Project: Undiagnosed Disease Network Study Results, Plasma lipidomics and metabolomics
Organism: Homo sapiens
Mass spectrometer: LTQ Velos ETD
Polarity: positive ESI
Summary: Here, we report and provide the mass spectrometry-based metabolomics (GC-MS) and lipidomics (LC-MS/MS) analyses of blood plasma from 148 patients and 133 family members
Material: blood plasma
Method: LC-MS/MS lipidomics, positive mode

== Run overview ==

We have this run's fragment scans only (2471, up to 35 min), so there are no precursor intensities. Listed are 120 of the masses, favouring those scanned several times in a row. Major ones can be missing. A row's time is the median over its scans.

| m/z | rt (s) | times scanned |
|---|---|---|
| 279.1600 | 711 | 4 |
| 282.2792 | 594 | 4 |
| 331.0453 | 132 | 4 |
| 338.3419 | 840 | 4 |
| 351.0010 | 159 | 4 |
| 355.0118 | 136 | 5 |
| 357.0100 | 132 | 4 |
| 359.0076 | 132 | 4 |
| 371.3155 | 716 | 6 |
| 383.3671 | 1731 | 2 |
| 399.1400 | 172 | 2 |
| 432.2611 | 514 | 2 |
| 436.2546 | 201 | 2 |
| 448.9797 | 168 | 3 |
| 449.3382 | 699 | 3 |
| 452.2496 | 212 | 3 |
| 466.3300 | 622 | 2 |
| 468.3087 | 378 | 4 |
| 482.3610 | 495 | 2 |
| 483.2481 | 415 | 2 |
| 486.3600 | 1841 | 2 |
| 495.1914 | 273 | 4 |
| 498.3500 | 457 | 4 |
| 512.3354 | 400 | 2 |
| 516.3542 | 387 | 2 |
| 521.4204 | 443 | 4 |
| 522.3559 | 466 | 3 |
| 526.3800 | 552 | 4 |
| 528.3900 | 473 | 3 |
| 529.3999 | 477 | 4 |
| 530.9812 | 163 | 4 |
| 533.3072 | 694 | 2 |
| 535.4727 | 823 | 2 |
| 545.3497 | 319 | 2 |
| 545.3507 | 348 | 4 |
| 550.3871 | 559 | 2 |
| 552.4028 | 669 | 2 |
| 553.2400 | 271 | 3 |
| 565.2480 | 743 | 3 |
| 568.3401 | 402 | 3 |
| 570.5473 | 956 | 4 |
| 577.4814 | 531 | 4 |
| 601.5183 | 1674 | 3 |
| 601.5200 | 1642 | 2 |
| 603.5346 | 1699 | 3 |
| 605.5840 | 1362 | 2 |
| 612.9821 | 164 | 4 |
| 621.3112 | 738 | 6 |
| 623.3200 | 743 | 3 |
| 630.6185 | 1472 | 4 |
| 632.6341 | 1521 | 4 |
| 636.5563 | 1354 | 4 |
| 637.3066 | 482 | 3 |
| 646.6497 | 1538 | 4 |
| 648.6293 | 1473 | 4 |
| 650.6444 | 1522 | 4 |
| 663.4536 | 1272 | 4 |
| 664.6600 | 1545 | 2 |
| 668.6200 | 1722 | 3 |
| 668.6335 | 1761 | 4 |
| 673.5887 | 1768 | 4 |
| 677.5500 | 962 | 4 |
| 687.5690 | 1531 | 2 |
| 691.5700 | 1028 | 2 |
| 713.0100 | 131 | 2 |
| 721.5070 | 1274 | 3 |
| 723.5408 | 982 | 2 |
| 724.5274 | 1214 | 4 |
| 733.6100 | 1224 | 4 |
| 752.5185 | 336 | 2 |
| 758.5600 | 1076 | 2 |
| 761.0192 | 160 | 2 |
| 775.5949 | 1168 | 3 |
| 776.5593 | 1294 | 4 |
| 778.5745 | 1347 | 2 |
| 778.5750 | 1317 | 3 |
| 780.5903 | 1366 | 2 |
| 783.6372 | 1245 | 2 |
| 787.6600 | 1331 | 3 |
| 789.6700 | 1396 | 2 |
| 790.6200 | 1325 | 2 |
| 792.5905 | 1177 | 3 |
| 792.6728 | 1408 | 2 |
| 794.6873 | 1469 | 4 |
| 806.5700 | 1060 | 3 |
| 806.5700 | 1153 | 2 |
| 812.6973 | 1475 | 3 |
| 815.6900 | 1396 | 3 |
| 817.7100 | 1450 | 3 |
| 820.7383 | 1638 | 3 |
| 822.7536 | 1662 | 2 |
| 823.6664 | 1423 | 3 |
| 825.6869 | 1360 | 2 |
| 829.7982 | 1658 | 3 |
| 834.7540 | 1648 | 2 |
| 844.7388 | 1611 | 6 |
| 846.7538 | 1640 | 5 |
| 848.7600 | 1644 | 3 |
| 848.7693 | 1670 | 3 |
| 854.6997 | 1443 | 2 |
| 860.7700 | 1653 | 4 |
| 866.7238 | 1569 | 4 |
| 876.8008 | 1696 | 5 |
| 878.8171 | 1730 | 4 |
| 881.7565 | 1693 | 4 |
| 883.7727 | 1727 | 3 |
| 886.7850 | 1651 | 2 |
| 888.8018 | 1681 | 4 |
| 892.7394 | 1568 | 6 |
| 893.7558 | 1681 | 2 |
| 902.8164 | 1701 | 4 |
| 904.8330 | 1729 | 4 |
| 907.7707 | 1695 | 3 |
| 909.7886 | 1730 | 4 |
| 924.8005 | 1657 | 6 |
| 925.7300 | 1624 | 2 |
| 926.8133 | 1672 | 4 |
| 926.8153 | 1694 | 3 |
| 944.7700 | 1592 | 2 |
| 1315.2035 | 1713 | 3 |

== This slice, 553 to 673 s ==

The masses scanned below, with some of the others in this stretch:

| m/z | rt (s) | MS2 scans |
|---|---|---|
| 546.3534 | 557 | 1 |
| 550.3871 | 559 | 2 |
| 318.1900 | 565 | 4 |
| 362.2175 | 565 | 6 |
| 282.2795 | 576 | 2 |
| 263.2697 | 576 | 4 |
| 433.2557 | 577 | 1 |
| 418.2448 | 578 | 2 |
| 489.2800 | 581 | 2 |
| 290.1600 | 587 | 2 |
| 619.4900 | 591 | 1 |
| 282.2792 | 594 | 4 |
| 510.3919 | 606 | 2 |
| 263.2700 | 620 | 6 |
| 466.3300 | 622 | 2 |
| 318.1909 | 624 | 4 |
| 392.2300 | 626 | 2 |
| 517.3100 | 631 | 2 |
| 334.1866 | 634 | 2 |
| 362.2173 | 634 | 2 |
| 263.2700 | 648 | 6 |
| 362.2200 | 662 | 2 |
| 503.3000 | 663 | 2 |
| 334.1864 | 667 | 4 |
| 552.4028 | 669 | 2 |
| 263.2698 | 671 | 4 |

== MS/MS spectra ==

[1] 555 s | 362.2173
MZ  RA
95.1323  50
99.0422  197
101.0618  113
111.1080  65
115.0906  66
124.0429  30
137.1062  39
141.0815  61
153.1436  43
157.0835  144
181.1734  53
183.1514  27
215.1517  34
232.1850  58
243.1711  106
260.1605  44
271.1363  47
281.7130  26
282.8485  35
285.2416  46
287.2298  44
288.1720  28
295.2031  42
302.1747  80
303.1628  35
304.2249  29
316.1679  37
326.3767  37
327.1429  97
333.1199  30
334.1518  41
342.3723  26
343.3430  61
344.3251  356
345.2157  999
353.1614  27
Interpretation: Composition C17H32NO7+; not identified further. This scan alone may not settle the call.

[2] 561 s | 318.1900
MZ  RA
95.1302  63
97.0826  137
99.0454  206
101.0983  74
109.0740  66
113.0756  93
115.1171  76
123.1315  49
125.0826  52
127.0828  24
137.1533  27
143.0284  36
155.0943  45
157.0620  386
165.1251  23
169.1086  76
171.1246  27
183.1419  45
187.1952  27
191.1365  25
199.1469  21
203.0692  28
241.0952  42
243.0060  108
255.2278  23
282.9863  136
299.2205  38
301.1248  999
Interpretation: Composition C15H28NO6+; not identified further. This scan alone may not settle the call. Some main peaks are unassigned, so the spectrum may be mixed.

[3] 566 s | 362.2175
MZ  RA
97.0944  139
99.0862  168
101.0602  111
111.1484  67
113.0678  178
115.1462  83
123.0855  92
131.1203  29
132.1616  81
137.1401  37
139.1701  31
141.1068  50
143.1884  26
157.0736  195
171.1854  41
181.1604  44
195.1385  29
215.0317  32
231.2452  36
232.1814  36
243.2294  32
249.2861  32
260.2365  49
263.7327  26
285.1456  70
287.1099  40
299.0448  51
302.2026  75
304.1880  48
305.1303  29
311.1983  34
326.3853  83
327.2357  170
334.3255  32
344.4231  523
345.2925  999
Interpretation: Composition C17H32NO7+; not identified further. This scan alone may not settle the call.

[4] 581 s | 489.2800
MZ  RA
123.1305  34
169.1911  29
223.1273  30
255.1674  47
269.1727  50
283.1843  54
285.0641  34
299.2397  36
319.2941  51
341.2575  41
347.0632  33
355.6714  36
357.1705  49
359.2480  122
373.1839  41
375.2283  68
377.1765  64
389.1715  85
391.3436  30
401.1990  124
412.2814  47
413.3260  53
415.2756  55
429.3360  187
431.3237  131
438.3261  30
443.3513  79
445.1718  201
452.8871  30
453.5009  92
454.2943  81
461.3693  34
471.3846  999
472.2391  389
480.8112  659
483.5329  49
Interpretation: Best ion formula, uncertain: C26H42NaO7+. This scan alone may not settle the call.

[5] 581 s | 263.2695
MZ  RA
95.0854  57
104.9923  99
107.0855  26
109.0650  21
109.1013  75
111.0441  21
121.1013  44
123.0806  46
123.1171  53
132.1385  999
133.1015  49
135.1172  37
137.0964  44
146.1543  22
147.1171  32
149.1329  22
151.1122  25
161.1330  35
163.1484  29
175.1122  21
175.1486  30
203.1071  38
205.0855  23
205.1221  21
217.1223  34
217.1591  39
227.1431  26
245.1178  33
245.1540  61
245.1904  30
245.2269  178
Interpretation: Best ion formula, uncertain: C14H35N2O2+.
Assigned peaks:
  132.1385 = C7H18NO+
  123.1171 = C9H15+
  121.1013 = C9H13+
  109.1013 = C8H13+
  95.0854 = C7H11+

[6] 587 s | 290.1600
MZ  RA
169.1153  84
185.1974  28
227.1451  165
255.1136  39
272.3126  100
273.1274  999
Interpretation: Composition C13H24NO6+; not identified further. This scan alone may not settle the call. Some main peaks are unassigned, so the spectrum may be mixed.

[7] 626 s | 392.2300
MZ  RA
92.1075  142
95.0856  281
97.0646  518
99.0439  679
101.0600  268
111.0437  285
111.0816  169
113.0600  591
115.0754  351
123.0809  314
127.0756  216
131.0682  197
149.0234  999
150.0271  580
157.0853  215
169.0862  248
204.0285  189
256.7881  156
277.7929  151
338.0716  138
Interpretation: Best ion formula, uncertain: C18H34NO8+. This scan alone may not settle the call.
Assigned peaks:
  169.0862 = C9H13O3+
  157.0853 = C8H13O3+
  149.0234 = C8H5O3+
  127.0756 = C7H11O2+
  123.0809 = C8H11O+
  115.0754 = C6H11O2+
  113.0600 = C6H9O2+
  111.0437 = C6H7O2+
  101.0600 = C5H9O2+
  99.0439 = C5H7O2+
  97.0646 = C6H9O+
  95.0856 = C7H11+

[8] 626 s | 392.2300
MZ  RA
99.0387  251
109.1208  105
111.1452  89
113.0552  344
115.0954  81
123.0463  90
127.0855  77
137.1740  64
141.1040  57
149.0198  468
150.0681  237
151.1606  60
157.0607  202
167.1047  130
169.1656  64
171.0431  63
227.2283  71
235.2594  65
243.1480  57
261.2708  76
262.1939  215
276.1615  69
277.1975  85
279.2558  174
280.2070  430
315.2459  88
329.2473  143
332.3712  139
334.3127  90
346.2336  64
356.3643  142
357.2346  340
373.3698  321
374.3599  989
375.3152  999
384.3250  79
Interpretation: Best ion formula, uncertain: C18H34NO8+. This scan alone may not settle the call.

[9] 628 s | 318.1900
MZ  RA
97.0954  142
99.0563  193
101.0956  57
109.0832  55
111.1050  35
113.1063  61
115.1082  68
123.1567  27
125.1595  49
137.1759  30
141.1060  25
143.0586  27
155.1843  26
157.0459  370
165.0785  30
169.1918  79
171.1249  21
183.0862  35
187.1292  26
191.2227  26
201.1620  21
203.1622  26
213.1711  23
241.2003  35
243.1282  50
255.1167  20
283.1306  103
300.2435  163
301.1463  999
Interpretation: Composition C15H28NO6+; not identified further. This scan alone may not settle the call. Some main peaks are unassigned, so the spectrum may be mixed.

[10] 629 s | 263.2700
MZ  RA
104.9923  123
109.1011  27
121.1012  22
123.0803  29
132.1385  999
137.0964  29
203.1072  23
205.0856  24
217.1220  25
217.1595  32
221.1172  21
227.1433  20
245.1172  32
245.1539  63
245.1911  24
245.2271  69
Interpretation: Best ion formula, uncertain: C14H35N2O2+.
Assigned peaks:
  132.1385 = C7H18NO+

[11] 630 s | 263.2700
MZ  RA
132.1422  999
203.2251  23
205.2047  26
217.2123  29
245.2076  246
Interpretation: Best ion formula, uncertain: C14H35N2O2+. This scan alone may not settle the call. Some main peaks are unassigned, so the spectrum may be mixed.

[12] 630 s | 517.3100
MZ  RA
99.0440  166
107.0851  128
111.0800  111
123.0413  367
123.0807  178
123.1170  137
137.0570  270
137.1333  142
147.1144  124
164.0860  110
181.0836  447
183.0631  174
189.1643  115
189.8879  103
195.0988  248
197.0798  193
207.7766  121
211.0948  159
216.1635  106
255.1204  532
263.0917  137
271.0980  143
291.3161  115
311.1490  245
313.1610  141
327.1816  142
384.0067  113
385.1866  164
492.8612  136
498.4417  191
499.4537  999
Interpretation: Low-mass fragments fit 137.1333 C10H17+, 123.1170 C9H15+, 123.0807 C8H11O+, 107.0851 C8H11+. Formula: undetermined. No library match.

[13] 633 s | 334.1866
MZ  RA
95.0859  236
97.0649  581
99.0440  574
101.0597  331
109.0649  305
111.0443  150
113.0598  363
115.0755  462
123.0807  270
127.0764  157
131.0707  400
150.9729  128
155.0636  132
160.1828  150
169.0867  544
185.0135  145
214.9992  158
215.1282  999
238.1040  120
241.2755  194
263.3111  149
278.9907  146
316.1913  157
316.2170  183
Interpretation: Best ion formula, uncertain: C15H28NO7+. This spectrum alone may not be enough to confirm it.
Assigned peaks:
  215.1282 = C11H19O4+
  169.0867 = C9H13O3+
  131.0707 = C6H11O3+
  127.0764 = C7H11O2+
  123.0807 = C8H11O+
  115.0755 = C6H11O2+
  113.0598 = C6H9O2+
  111.0443 = C6H7O2+
  109.0649 = C7H9O+
  101.0597 = C5H9O2+
  99.0440 = C5H7O2+
  97.0649 = C6H9O+
  95.0859 = C7H11+

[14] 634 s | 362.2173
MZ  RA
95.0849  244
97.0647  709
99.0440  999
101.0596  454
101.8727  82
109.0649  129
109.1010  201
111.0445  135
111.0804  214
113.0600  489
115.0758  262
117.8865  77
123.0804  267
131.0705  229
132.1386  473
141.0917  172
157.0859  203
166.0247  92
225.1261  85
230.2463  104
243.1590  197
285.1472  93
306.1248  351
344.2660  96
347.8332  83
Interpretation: Candidate ion formulas, none certain: C17H32NO7+, score 0.76. If C17H32NO7+: assigned product ions: 243.1590 C13H23O4+, 157.0859 C8H13O3+, 141.0917 C8H13O2+, 131.0705 C6H11O3+, 123.0804 C8H11O+, 115.0758 C6H11O2+, 113.0600 C6H9O2+, 111.0804 C7H11O+, 111.0445 C6H7O2+, 109.1010 C8H13+, 109.0649 C7H9O+, 101.0596 C5H9O2+, 99.0440 C5H7O2+, 97.0647 C6H9O+, 95.0849 C7H11+. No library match.

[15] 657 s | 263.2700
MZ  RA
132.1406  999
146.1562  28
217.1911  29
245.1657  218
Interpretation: Best ion formula, uncertain: C14H35N2O2+. This scan alone may not settle the call. Some main peaks are unassigned, so the spectrum may be mixed.

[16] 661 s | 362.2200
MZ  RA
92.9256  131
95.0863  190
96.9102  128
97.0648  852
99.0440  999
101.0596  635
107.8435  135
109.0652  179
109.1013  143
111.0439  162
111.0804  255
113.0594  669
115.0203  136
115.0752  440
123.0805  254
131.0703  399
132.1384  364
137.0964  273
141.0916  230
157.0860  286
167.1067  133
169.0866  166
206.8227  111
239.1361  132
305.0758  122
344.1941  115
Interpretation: Low-mass fragments fit 169.0866 C9H13O3+, 141.0916 C8H13O2+, 137.0964 C9H13O+, 132.1384 C7H18NO+, 123.0805 C8H11O+, 109.1013 C8H13+, 109.0652 C7H9O+, 95.0863 C7H11+. Formula: undetermined. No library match.

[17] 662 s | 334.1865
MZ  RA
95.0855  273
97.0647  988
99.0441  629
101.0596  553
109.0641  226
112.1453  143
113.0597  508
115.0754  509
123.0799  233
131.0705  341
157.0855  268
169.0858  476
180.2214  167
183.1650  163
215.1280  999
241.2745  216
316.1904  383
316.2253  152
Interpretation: Best ion formula, uncertain: C15H28NO7+. This spectrum alone may not be enough to confirm it.
Assigned peaks:
  215.1280 = C11H19O4+
  169.0858 = C9H13O3+
  157.0855 = C8H13O3+
  131.0705 = C6H11O3+
  123.0799 = C8H11O+
  115.0754 = C6H11O2+
  113.0597 = C6H9O2+
  109.0641 = C7H9O+
  101.0596 = C5H9O2+
  99.0441 = C5H7O2+
  97.0647 = C6H9O+
  95.0855 = C7H11+

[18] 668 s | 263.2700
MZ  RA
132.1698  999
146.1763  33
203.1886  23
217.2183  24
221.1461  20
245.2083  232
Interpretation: Best ion formula, uncertain: C14H35N2O2+. This scan alone may not settle the call. Some main peaks are unassigned, so the spectrum may be mixed.

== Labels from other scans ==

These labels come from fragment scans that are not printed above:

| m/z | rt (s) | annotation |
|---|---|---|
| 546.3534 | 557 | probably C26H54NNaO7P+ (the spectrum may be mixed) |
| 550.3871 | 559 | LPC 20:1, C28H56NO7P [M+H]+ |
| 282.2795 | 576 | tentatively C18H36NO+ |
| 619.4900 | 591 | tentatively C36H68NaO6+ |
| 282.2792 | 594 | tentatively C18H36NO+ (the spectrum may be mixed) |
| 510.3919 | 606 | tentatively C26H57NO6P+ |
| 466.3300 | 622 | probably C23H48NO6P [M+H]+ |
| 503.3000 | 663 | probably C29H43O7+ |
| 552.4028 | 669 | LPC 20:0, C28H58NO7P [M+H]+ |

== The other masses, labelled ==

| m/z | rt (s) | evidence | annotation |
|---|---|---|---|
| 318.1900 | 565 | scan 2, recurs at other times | probably C15H28NO6+ (the spectrum may be mixed) (perhaps background, or a peak's tail) |
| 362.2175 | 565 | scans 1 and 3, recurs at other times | probably C17H32NO7+ (perhaps background, or a peak's tail) |
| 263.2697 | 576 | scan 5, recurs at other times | tentatively C14H35N2O2+ (perhaps background, or a peak's tail) |
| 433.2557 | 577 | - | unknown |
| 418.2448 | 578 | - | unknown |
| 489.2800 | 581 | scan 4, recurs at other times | tentatively C26H42NaO7+ (perhaps background, or a peak's tail) |
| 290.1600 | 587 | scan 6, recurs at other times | probably C13H24NO6+ (the spectrum may be mixed) (perhaps background, or a peak's tail) |
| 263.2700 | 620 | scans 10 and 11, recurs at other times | tentatively C14H35N2O2+ (perhaps background, or a peak's tail) |
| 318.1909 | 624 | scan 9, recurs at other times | probably C15H28NO6+ (the spectrum may be mixed) (perhaps background, or a peak's tail) |
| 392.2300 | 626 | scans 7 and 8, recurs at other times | tentatively C18H34NO8+ (perhaps background, or a peak's tail) |
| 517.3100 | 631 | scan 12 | unknown |
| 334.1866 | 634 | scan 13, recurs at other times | tentatively C15H28NO7+ (perhaps background, or a peak's tail) |
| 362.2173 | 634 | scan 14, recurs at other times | unknown (perhaps background, or a peak's tail) |
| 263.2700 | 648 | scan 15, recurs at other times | tentatively C14H35N2O2+ (the spectrum may be mixed) (perhaps background, or a peak's tail) |
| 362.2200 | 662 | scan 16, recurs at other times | unknown (perhaps background, or a peak's tail) |
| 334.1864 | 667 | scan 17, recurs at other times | tentatively C15H28NO7+ (perhaps background, or a peak's tail) |
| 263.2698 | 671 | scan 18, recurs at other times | tentatively C14H35N2O2+ (the spectrum may be mixed) (perhaps background, or a peak's tail) |